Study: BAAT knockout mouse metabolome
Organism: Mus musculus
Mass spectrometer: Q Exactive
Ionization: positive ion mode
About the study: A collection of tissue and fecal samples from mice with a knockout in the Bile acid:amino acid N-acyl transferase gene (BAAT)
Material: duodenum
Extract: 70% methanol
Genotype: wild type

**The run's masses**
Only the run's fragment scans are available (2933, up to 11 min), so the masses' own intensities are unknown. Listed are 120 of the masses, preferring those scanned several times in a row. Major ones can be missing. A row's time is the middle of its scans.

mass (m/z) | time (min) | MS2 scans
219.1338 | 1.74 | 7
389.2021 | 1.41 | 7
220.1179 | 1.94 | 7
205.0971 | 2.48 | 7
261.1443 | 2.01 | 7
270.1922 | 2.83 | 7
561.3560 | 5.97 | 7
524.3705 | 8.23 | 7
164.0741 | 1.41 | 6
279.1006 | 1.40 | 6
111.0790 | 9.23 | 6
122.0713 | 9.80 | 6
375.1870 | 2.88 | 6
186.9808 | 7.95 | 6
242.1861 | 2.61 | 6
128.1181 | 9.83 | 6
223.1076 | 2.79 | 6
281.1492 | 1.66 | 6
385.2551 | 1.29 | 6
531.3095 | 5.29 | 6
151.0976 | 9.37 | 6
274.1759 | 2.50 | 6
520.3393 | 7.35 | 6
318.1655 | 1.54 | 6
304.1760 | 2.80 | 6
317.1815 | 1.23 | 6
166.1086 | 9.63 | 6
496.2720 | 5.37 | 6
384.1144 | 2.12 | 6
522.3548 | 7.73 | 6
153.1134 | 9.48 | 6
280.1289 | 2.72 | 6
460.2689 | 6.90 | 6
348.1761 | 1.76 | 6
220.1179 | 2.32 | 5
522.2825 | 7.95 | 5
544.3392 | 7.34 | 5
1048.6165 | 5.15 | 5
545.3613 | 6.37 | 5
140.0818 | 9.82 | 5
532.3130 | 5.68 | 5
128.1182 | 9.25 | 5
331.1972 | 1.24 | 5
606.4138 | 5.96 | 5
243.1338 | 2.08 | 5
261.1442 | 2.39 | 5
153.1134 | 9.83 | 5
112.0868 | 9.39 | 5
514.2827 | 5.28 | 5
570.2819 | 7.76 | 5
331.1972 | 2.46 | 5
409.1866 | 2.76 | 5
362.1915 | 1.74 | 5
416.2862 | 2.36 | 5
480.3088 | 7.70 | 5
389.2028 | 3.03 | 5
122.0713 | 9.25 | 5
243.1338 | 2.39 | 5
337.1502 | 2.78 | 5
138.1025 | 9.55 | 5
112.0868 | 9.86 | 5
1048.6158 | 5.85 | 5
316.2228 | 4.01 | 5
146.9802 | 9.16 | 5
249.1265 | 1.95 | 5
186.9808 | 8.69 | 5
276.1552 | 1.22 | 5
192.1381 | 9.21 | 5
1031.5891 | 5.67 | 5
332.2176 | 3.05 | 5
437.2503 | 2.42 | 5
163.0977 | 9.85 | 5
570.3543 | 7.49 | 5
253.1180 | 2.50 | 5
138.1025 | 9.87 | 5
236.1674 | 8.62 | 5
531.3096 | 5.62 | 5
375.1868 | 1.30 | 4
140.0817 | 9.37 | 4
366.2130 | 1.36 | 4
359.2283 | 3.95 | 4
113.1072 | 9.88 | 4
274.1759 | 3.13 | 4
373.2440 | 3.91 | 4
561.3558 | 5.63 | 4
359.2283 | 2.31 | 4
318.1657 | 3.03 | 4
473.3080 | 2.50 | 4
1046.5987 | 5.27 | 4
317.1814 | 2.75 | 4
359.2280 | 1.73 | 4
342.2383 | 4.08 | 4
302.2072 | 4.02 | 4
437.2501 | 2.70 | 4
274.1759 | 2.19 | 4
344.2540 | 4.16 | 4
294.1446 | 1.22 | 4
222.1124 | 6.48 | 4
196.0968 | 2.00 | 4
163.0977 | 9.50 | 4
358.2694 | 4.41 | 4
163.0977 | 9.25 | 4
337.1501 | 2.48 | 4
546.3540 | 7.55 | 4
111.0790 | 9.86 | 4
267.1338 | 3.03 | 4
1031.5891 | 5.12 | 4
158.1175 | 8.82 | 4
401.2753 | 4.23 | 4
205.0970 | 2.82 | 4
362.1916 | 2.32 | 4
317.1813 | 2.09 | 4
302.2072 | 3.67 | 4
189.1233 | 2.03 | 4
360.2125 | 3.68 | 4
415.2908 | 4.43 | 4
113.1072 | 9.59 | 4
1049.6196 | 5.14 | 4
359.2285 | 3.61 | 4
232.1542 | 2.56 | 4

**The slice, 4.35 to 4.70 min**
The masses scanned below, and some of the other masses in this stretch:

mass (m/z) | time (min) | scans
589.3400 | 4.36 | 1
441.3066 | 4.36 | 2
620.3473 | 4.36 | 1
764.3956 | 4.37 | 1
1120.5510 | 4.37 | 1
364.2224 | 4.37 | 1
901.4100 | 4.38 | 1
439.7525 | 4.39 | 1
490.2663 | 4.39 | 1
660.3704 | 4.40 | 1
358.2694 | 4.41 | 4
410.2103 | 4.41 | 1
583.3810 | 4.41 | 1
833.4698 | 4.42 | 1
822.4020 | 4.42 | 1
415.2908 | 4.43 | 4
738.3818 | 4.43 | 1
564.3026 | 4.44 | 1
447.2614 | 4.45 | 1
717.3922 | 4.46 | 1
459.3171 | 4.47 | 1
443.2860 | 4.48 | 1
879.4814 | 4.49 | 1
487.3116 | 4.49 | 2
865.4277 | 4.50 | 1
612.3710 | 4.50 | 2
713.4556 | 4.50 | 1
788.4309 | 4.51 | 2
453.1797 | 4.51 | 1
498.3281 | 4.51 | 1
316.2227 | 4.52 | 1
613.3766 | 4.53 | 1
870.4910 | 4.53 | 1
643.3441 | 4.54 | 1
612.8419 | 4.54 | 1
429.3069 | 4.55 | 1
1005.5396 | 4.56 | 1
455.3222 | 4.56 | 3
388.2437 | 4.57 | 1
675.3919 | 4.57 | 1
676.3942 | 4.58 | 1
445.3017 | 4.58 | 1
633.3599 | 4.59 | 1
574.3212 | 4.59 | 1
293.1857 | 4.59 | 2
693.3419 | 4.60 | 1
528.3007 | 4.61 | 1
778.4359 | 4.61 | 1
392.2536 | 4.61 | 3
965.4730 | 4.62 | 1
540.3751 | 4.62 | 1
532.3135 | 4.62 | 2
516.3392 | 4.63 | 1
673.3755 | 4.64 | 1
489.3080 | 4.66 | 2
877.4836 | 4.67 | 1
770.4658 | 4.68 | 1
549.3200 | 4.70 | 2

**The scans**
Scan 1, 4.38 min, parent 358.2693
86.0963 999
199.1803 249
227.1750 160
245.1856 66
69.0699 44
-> C18H36N3O4+; most likely C18H35N3O4 as [M+H]+. No structure assigned. (p = 0.99).
Peak assignments: m/z 245.1856 C12H25N2O3+ | m/z 227.1750 C12H23N2O2+ | m/z 199.1803 C11H23N2O+ | m/z 86.0963 C5H12N+ | m/z 69.0699 C5H9+
Chance of each structure for C18H35N3O4 [M+H]+: Leu-leu-leu, CC(C)CC(N)C(=O)NC(CC(C)C)C(=O)NC(CC(C)C)C(=O)O, p=0.15 | Ile-Ile-Ile, CCC(C)C(N)C(=O)NC(C(=O)NC(C(=O)O)C(C)CC)C(C)CC, p=0.04 | something else, p=0.81

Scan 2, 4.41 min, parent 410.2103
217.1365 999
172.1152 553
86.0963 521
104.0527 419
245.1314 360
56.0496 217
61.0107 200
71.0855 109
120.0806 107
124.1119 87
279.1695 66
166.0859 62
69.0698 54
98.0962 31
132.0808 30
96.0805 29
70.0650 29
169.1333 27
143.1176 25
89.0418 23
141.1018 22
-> C20H32N3O4S+; most likely C20H31N3O4S as [M+H]+. No structure assigned. (p = 0.99). Class: Polypeptides.
Peak assignments: m/z 279.1695 C15H23N2O3+ | m/z 217.1365 C10H21N2OS+ | m/z 172.1152 C9H18NS+ | m/z 166.0859 C9H12NO2+ | m/z 124.1119 C8H14N+ | m/z 120.0806 C8H10N+ | m/z 104.0527 C4H10NS+ | m/z 86.0963 C5H12N+ | m/z 71.0855 C5H11+ | m/z 69.0698 C5H9+ | m/z 61.0107 C2H5S+ | m/z 56.0496 C3H6N+
Chance of each structure for C20H31N3O4S [M+H]+: Met-Ile-Phe, CCC(C)C(NC(=O)C(N)CCSC)C(=O)NC(Cc1ccccc1)C(=O)O, p=0.45 | Met-Leu-Phe acetate salt, CSCCC(N)C(=O)NC(CC(C)C)C(=O)NC(Cc1ccccc1)C(=O)O, p=0.20 | something else, p=0.35

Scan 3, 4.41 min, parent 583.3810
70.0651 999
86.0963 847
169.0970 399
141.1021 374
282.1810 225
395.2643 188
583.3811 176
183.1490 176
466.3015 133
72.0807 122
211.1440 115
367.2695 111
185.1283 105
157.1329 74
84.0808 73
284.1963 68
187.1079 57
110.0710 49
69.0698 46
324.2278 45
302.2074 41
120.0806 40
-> C28H51N6O7+; most likely C28H50N6O7 as [M+H]+. No structure assigned. (p = 0.99). Class: Polypeptides.
Peak assignments: m/z 583.3811 C28H51N6O7+ precursor | m/z 466.3015 C23H40N5O5+ | m/z 395.2643 C20H35N4O4+ | m/z 324.2278 C17H30N3O3+ | m/z 302.2074 C14H28N3O4+ | m/z 284.1963 C14H26N3O3+ | m/z 282.1810 C14H24N3O3+ | m/z 211.1440 C11H19N2O2+ | m/z 187.1079 C8H15N2O3+ | m/z 185.1283 C9H17N2O2+ | m/z 183.1490 C10H19N2O+ | m/z 169.0970 C8H13N2O2+ | m/z 157.1329 C8H17N2O+ | m/z 141.1021 C7H13N2O+ | m/z 110.0710 C5H8N3+ | m/z 86.0963 C5H12N+ | m/z 84.0808 C5H10N+ | m/z 72.0807 C4H10N+ | m/z 70.0651 C4H8N+ | m/z 69.0698 C5H9+

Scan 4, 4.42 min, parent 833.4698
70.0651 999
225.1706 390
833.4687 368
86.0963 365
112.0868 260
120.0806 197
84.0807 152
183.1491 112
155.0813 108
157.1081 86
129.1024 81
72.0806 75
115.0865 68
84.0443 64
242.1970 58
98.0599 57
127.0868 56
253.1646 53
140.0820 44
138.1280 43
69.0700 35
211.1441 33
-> Small ions: 157.1081 C6H13N4O+, 155.0813 C7H11N2O2+, 129.1024 C6H13N2O+, 127.0868 C6H11N2O+, 120.0806 C8H10N+, 115.0865 C5H11N2O+, 112.0868 C5H10N3+, 98.0599 C5H8NO+, 86.0963 C5H12N+, 84.0807 C5H10N+, 84.0443 C4H6NO+, 72.0806 C4H10N+, 70.0651 C4H8N+. Commonly read as 120.0806 (phenylalanine immonium), 86.0963 (leucine or isoleucine immonium), 84.0807 (lysine or pipecolate immonium), though other structures fit. No formula scored well. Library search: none.

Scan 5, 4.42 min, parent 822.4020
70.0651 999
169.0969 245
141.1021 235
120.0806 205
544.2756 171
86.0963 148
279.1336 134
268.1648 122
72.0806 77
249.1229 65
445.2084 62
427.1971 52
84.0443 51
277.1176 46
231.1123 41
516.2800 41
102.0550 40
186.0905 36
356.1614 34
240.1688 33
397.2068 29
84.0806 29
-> C41H56N7O11+; most likely C41H55N7O11 as [M+H]+. No structure assigned. (p = 0.95). Class: Carboxylic acids and derivatives.
Peak assignments: m/z 445.2084 C22H29N4O6+ | m/z 279.1336 C14H19N2O4+ | m/z 277.1176 C14H17N2O4+ | m/z 268.1648 C13H22N3O3+ | m/z 249.1229 C13H17N2O3+ | m/z 231.1123 C13H15N2O2+ | m/z 169.0969 C8H13N2O2+ | m/z 141.1021 C7H13N2O+ | m/z 120.0806 C8H10N+ | m/z 102.0550 C4H8NO2+ | m/z 86.0963 C5H12N+ | m/z 84.0443 C4H6NO+ | m/z 72.0806 C4H10N+ | m/z 70.0651 C4H8N+

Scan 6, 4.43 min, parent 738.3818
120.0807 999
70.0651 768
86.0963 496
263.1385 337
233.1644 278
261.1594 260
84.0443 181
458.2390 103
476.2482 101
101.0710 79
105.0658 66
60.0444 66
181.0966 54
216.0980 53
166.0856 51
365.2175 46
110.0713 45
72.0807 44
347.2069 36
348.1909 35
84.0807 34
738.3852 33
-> C37H52N7O9+; most likely C37H51N7O9 as [M+H]+. No structure assigned. (p = 0.98). Class: Carboxylic acids and derivatives.
Peak assignments: m/z 738.3852 C37H52N7O9+ precursor | m/z 476.2482 C23H34N5O6+ | m/z 263.1385 C14H19N2O3+ | m/z 261.1594 C15H21N2O2+ | m/z 233.1644 C14H21N2O+ | m/z 181.0966 C9H13N2O2+ | m/z 166.0856 C9H12NO2+ | m/z 120.0807 C8H10N+ | m/z 110.0713 C5H8N3+ | m/z 105.0658 C3H9N2O2+ | m/z 101.0710 C4H9N2O+ | m/z 86.0963 C5H12N+ | m/z 84.0443 C4H6NO+ | m/z 72.0807 C4H10N+ | m/z 70.0651 C4H8N+ | m/z 60.0444 C2H6NO+
Chance of each structure for C37H51N7O9 [M+H]+: CC(C)CC(NC(=O)C(N)Cc1ccccc1)C(=O)NC(CO)C(=O)NC(CCC(N)=O)C(=O)N1CCCC1C(=O)NC(Cc1ccccc1)C(=O)O (in silico), p=0.11 | something else, p=0.89

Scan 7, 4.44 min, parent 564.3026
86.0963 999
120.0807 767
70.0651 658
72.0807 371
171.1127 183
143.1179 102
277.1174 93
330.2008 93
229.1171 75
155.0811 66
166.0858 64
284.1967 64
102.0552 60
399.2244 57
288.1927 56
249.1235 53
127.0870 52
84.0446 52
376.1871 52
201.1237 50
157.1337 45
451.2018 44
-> C27H42N5O8+; most likely C27H41N5O8 as [M+H]+. No structure assigned. (p = 0.94).
Peak assignments: m/z 399.2244 C18H31N4O6+ | m/z 376.1871 C19H26N3O5+ | m/z 284.1967 C14H26N3O3+ | m/z 277.1174 C14H17N2O4+ | m/z 249.1235 C13H17N2O3+ | m/z 201.1237 C9H17N2O3+ | m/z 171.1127 C8H15N2O2+ | m/z 166.0858 C9H12NO2+ | m/z 157.1337 C8H17N2O+ | m/z 155.0811 C7H11N2O2+ | m/z 143.1179 C7H15N2O+ | m/z 127.0870 C6H11N2O+ | m/z 120.0807 C8H10N+ | m/z 102.0552 C4H8NO2+ | m/z 86.0963 C5H12N+ | m/z 84.0446 C4H6NO+ | m/z 72.0807 C4H10N+ | m/z 70.0651 C4H8N+

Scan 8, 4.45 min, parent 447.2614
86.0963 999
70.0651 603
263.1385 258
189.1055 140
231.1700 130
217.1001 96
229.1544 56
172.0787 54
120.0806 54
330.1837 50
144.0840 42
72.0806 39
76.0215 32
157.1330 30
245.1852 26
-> Best ion formula, uncertain: C20H39N4O5S+. (p = 0.63).
Peak assignments: m/z 330.1837 C15H28N3O3S+ | m/z 231.1700 C11H23N2O3+ | m/z 229.1544 C11H21N2O3+ | m/z 189.1055 C8H17N2OS+ | m/z 172.0787 C8H14NOS+ | m/z 144.0840 C7H14NS+ | m/z 120.0806 C8H10N+ | m/z 86.0963 C5H12N+ | m/z 70.0651 C4H8N+

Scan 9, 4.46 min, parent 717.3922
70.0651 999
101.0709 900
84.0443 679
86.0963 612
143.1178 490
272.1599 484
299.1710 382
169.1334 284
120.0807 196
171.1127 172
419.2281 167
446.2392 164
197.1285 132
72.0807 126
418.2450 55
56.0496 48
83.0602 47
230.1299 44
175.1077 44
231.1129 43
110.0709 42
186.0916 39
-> C34H53N8O9+; most likely C34H52N8O9 as [M+H]+. No structure assigned. (p = 0.73).
Peak assignments: m/z 418.2450 C21H32N5O4+ | m/z 299.1710 C13H23N4O4+ | m/z 272.1599 C12H22N3O4+ | m/z 231.1129 C13H15N2O2+ | m/z 197.1285 C10H17N2O2+ | m/z 175.1077 C7H15N2O3+ | m/z 171.1127 C8H15N2O2+ | m/z 169.1334 C9H17N2O+ | m/z 143.1178 C7H15N2O+ | m/z 120.0807 C8H10N+ | m/z 110.0709 C5H8N3+ | m/z 101.0709 C4H9N2O+ | m/z 86.0963 C5H12N+ | m/z 84.0443 C4H6NO+ | m/z 83.0602 C4H7N2+ | m/z 72.0807 C4H10N+ | m/z 70.0651 C4H8N+ | m/z 56.0496 C3H6N+

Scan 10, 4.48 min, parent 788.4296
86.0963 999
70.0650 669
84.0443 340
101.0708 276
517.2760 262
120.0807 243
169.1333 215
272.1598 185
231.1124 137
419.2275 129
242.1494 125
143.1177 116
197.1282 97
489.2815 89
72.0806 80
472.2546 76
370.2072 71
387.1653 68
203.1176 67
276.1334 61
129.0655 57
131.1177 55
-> C37H58N9O10+; most likely C37H57N9O10 as [M+H]+. No structure assigned. (p = 0.80). Class: Polypeptides.
Peak assignments: m/z 276.1334 C14H18N3O3+ | m/z 272.1598 C12H22N3O4+ | m/z 242.1494 C11H20N3O3+ | m/z 231.1124 C13H15N2O2+ | m/z 203.1176 C12H15N2O+ | m/z 197.1282 C10H17N2O2+ | m/z 169.1333 C9H17N2O+ | m/z 143.1177 C7H15N2O+ | m/z 131.1177 C6H15N2O+ | m/z 129.0655 C5H9N2O2+ | m/z 120.0807 C8H10N+ | m/z 101.0708 C4H9N2O+ | m/z 86.0963 C5H12N+ | m/z 84.0443 C4H6NO+ | m/z 72.0806 C4H10N+ | m/z 70.0650 C4H8N+

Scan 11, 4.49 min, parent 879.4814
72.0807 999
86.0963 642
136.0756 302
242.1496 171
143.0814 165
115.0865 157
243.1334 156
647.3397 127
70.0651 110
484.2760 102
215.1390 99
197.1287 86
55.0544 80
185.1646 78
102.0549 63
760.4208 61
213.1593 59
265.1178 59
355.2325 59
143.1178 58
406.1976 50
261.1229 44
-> Best ion formula, uncertain: C41H67N8O13+. (p = 0.59).
Peak assignments: m/z 265.1178 C13H17N2O4+ | m/z 261.1229 C14H17N2O3+ | m/z 243.1334 C11H19N2O4+ | m/z 242.1496 C11H20N3O3+ | m/z 215.1390 C10H19N2O3+ | m/z 213.1593 C11H21N2O2+ | m/z 197.1287 C10H17N2O2+ | m/z 185.1646 C10H21N2O+ | m/z 143.1178 C7H15N2O+ | m/z 143.0814 C6H11N2O2+ | m/z 136.0756 C8H10NO+ | m/z 115.0865 C5H11N2O+ | m/z 102.0549 C4H8NO2+ | m/z 86.0963 C5H12N+ | m/z 72.0807 C4H10N+ | m/z 70.0651 C4H8N+ | m/z 55.0544 C4H7+

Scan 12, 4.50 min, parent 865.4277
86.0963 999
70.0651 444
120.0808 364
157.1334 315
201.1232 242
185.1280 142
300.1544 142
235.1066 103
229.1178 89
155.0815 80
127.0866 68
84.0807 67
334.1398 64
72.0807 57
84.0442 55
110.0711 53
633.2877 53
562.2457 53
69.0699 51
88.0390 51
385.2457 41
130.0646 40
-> Best ion formula, uncertain: C39H61N8O14+. (p = 0.55).
Peak assignments: m/z 562.2457 C21H36N7O11+ | m/z 385.2457 C19H29N8O+ | m/z 300.1544 C13H22N3O5+ | m/z 235.1066 C12H15N2O3+ | m/z 229.1178 C10H17N2O4+ | m/z 201.1232 C9H17N2O3+ | m/z 185.1280 C9H17N2O2+ | m/z 157.1334 C8H17N2O+ | m/z 155.0815 C7H11N2O2+ | m/z 130.0646 C9H8N+ | m/z 127.0866 C6H11N2O+ | m/z 120.0808 C8H10N+ | m/z 110.0711 C5H8N3+ | m/z 88.0390 C3H6NO2+ | m/z 86.0963 C5H12N+ | m/z 84.0807 C5H10N+ | m/z 84.0442 C4H6NO+ | m/z 72.0807 C4H10N+ | m/z 70.0651 C4H8N+ | m/z 69.0699 C5H9+

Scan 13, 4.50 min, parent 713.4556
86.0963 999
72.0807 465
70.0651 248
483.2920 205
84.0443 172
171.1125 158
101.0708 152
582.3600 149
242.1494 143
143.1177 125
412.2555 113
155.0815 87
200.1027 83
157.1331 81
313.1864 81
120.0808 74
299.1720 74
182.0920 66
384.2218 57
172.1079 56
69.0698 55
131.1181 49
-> Best ion formula, uncertain: C33H61N8O9+. (p = 0.53).
Peak assignments: m/z 582.3600 C27H48N7O7+ | m/z 483.2920 C22H39N6O6+ | m/z 412.2555 C19H34N5O5+ | m/z 384.2218 C16H34NO9+ | m/z 242.1494 C11H20N3O3+ | m/z 200.1027 C8H14N3O3+ | m/z 182.0920 C8H12N3O2+ | m/z 172.1079 C7H14N3O2+ | m/z 171.1125 C8H15N2O2+ | m/z 157.1331 C8H17N2O+ | m/z 155.0815 C7H11N2O2+ | m/z 143.1177 C7H15N2O+ | m/z 131.1181 C6H15N2O+ | m/z 120.0808 C8H10N+ | m/z 101.0708 C4H9N2O+ | m/z 86.0963 C5H12N+ | m/z 84.0443 C4H6NO+ | m/z 72.0807 C4H10N+ | m/z 70.0651 C4H8N+ | m/z 69.0698 C5H9+

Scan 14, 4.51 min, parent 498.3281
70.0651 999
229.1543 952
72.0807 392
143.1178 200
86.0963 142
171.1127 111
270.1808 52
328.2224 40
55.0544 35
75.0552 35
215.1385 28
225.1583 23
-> Tentatively CCC(C)C(N)C(=O)NC(C(=O)N1CCCC1C(=O)NC(C(=O)NC(C)C(=O)O)C(C)C)C(C)C or a related isomer (C24H43N5O6, [M+H]+). (p = 0.51). Class: Polypeptides.
Peak assignments: m/z 328.2224 C16H30N3O4+ | m/z 270.1808 C13H24N3O3+ | m/z 229.1543 C11H21N2O3+ | m/z 171.1127 C8H15N2O2+ | m/z 143.1178 C7H15N2O+ | m/z 86.0963 C5H12N+ | m/z 72.0807 C4H10N+ | m/z 70.0651 C4H8N+

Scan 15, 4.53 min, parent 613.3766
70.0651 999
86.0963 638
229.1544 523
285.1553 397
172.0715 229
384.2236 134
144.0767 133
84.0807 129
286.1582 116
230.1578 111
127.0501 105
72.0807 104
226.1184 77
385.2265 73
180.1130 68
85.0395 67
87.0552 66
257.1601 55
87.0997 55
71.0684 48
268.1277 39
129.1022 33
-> C28H50N7O8+; most likely C28H49N7O8 as [M+H]+. No structure assigned. What was isolated is the M+1 isotope of that ion. (p = 0.79)

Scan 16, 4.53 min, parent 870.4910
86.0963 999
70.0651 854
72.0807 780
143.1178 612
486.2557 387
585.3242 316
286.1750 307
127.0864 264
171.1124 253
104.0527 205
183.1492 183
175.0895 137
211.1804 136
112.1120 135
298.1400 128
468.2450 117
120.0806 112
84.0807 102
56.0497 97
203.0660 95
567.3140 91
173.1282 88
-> Small ions: 173.1282 C8H17N2O2+, 171.1124 C8H15N2O2+, 143.1178 C7H15N2O+, 127.0864 C6H11N2O+, 120.0806 C8H10N+, 112.1120 C7H14N+, 86.0963 C5H12N+, 84.0807 C5H10N+, 72.0807 C4H10N+, 70.0651 C4H8N+, 56.0497 C3H6N+. Commonly read as 86.0963 (leucine or isoleucine immonium), 70.0651 (proline immonium), though other structures fit. No formula scored well. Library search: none.

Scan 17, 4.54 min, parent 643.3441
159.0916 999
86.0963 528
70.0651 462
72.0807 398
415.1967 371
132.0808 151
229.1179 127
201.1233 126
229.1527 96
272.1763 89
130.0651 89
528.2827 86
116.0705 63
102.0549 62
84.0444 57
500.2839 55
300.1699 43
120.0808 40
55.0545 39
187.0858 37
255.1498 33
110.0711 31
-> Small ions: 159.0916 C10H11N2+, 132.0808 C9H10N+, 130.0651 C9H8N+, 116.0705 C5H10NO2+, 102.0549 C4H8NO2+, 86.0963 C5H12N+, 84.0444 C4H6NO+, 72.0807 C4H10N+, 70.0651 C4H8N+. Commonly read as 159.0916 (tryptophan immonium), 86.0963 (leucine or isoleucine immonium), 70.0651 (proline immonium), though other structures fit. Ranked ion formulas (unconfirmed): C32H47N6O8+, score 0.11. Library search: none.

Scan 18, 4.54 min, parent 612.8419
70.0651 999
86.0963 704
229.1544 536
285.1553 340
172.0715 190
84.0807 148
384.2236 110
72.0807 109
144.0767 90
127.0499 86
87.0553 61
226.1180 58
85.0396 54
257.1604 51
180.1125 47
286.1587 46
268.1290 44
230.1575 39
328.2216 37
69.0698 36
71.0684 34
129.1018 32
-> Small ions: 172.0715 C6H10N3O3+, 144.0767 C5H10N3O2+, 127.0499 C5H7N2O2+, 87.0553 C3H7N2O+, 86.0963 C5H12N+, 85.0396 C3H5N2O+, 84.0807 C5H10N+, 72.0807 C4H10N+, 70.0651 C4H8N+. Commonly read as 86.0963 (leucine or isoleucine immonium), 70.0651 (proline immonium), though other structures fit. No formula scored well. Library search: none.

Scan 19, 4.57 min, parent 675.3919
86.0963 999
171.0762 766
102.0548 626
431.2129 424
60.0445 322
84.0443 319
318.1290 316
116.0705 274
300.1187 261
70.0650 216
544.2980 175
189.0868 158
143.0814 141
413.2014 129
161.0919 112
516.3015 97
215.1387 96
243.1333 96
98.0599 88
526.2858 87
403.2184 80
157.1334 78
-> C30H55N6O11+; most likely C30H54N6O11 as [M+H]+. No structure assigned. (p = 0.89). Class: Carboxylic acids and derivatives.
Peak assignments: m/z 544.2980 C24H42N5O9+ | m/z 526.2858 C24H40N5O8+ | m/z 516.3015 C23H42N5O8+ | m/z 431.2129 C18H31N4O8+ | m/z 318.1290 C12H20N3O7+ | m/z 300.1187 C12H18N3O6+ | m/z 243.1333 C11H19N2O4+ | m/z 215.1387 C10H19N2O3+ | m/z 189.0868 C7H13N2O4+ | m/z 171.0762 C7H11N2O3+ | m/z 161.0919 C6H13N2O3+ | m/z 157.1334 C8H17N2O+ | m/z 143.0814 C6H11N2O2+ | m/z 116.0705 C5H10NO2+ | m/z 102.0548 C4H8NO2+ | m/z 98.0599 C5H8NO+ | m/z 86.0963 C5H12N+ | m/z 84.0443 C4H6NO+ | m/z 70.0650 C4H8N+ | m/z 60.0445 C2H6NO+

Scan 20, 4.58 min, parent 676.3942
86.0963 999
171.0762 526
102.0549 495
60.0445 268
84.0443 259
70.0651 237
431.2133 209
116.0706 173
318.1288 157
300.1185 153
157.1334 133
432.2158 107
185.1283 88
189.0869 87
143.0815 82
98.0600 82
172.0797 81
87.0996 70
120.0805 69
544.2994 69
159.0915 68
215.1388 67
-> C30H55N6O11+; most likely C30H54N6O11 as [M+H]+. No structure assigned. (p = 0.82) Class: Carboxylic acids and derivatives. What was isolated is the M+1 isotope of that ion.

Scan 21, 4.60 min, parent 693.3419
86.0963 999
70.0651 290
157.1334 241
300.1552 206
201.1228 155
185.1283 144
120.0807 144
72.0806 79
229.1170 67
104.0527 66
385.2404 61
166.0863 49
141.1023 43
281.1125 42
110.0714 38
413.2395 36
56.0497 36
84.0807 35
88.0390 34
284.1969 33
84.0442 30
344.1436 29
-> Small ions: 157.1334 C8H17N2O+, 120.0807 C8H10N+, 86.0963 C5H12N+, 72.0806 C4H10N+, 70.0651 C4H8N+. Commonly read as 86.0963 (leucine or isoleucine immonium), 70.0651 (proline immonium), though other structures fit. No formula scored well. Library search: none.

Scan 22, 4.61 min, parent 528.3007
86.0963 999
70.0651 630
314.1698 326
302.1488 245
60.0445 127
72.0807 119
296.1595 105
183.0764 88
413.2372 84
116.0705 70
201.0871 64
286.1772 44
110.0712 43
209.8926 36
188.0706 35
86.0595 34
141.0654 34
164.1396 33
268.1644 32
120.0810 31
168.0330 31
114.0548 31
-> Best ion formula, uncertain: C27H46NO7S+. This scan alone may not settle the call. (p = 0.72).
Peak assignments: m/z 116.0705 C5H10NO2+ | m/z 86.0963 C5H12N+ | m/z 72.0807 C4H10N+ | m/z 70.0651 C4H8N+ | m/z 60.0445 C2H6NO+

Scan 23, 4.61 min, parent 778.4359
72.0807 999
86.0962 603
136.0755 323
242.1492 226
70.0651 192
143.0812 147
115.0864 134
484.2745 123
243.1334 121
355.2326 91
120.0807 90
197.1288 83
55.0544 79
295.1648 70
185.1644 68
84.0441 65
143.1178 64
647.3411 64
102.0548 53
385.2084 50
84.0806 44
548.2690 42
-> Best ion formula, uncertain: C37H60N7O11+. (p = 0.60).
Peak assignments: m/z 385.2084 C17H29N4O6+ | m/z 295.1648 C15H23N2O4+ | m/z 243.1334 C11H19N2O4+ | m/z 242.1492 C11H20N3O3+ | m/z 197.1288 C10H17N2O2+ | m/z 185.1644 C10H21N2O+ | m/z 143.1178 C7H15N2O+ | m/z 143.0812 C6H11N2O2+ | m/z 136.0755 C8H10NO+ | m/z 120.0807 C8H10N+ | m/z 115.0864 C5H11N2O+ | m/z 102.0548 C4H8NO2+ | m/z 86.0962 C5H12N+ | m/z 84.0806 C5H10N+ | m/z 84.0441 C4H6NO+ | m/z 72.0807 C4H10N+ | m/z 70.0651 C4H8N+ | m/z 55.0544 C4H7+

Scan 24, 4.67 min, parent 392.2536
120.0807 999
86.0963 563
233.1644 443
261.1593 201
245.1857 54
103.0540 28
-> Tentatively Phe-Leu-Ile, CCC(C)C(NC(=O)C(CC(C)C)NC(=O)C(N)Cc1ccccc1)C(=O)O or a related isomer (C21H33N3O4, [M+H]+). (p = 0.52). Class: Polypeptides.
Peak assignments: m/z 261.1593 C15H21N2O2+ | m/z 245.1857 C12H25N2O3+ | m/z 233.1644 C14H21N2O+ | m/z 120.0807 C8H10N+ | m/z 86.0963 C5H12N+

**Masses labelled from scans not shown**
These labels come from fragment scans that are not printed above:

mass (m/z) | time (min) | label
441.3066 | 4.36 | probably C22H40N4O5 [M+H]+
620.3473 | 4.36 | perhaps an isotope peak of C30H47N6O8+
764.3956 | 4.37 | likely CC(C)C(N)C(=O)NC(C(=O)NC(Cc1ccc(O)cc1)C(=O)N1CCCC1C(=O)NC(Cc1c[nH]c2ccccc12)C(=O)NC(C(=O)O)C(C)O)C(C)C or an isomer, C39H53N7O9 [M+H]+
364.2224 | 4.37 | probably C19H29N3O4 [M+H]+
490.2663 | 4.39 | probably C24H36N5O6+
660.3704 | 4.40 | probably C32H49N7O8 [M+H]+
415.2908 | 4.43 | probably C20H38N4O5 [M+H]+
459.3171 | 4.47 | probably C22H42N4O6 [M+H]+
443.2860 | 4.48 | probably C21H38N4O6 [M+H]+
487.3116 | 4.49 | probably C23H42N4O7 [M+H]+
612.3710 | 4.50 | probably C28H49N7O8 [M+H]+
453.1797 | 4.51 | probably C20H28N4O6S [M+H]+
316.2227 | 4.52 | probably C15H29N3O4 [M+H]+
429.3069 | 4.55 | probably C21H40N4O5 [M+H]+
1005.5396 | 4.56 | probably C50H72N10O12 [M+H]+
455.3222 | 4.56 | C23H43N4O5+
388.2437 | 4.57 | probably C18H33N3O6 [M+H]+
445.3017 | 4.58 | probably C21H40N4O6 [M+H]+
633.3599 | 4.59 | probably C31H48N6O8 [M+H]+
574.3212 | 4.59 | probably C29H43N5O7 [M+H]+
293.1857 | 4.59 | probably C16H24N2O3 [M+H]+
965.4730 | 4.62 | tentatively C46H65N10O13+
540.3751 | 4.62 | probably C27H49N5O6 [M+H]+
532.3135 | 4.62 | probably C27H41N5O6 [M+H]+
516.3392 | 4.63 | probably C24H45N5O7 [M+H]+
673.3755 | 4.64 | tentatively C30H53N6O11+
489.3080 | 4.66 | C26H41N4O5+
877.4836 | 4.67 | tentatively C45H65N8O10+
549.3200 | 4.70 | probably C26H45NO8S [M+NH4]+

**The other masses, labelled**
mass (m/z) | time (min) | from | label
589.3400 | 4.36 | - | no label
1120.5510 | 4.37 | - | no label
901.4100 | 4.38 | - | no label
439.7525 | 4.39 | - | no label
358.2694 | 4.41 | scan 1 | probably C18H35N3O4 [M+H]+
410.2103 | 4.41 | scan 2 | probably C20H31N3O4S [M+H]+
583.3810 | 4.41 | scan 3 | probably C28H50N6O7 [M+H]+
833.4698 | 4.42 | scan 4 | no label
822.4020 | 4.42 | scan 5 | probably C41H55N7O11 [M+H]+
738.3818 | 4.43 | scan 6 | probably C37H51N7O9 [M+H]+
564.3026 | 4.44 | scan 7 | probably C27H41N5O8 [M+H]+
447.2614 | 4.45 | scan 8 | tentatively C20H39N4O5S+
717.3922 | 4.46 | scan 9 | probably C34H52N8O9 [M+H]+
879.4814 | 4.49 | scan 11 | tentatively C41H67N8O13+
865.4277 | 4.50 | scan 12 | tentatively C39H61N8O14+
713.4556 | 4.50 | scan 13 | tentatively C33H61N8O9+
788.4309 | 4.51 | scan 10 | probably C37H57N9O10 [M+H]+
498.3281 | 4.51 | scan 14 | tentatively CCC(C)C(N)C(=O)NC(C(=O)N1CCCC1C(=O)NC(C(=O)NC(C)C(=O)O)C(C)C)C(C)C or an isomer, C24H43N5O6 [M+H]+
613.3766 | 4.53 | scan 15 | perhaps an isotope peak of C28H50N7O8+
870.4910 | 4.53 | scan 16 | no label
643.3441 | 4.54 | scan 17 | no label
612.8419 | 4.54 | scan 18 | no label
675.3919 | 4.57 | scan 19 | probably C30H54N6O11 [M+H]+
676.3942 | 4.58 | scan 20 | perhaps an isotope peak of C30H55N6O11+
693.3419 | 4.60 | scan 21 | no label
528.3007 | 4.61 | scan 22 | tentatively C27H46NO7S+
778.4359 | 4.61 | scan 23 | tentatively C37H60N7O11+
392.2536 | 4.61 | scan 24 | tentatively Phe-Leu-Ile or an isomer, C21H33N3O4 [M+H]+
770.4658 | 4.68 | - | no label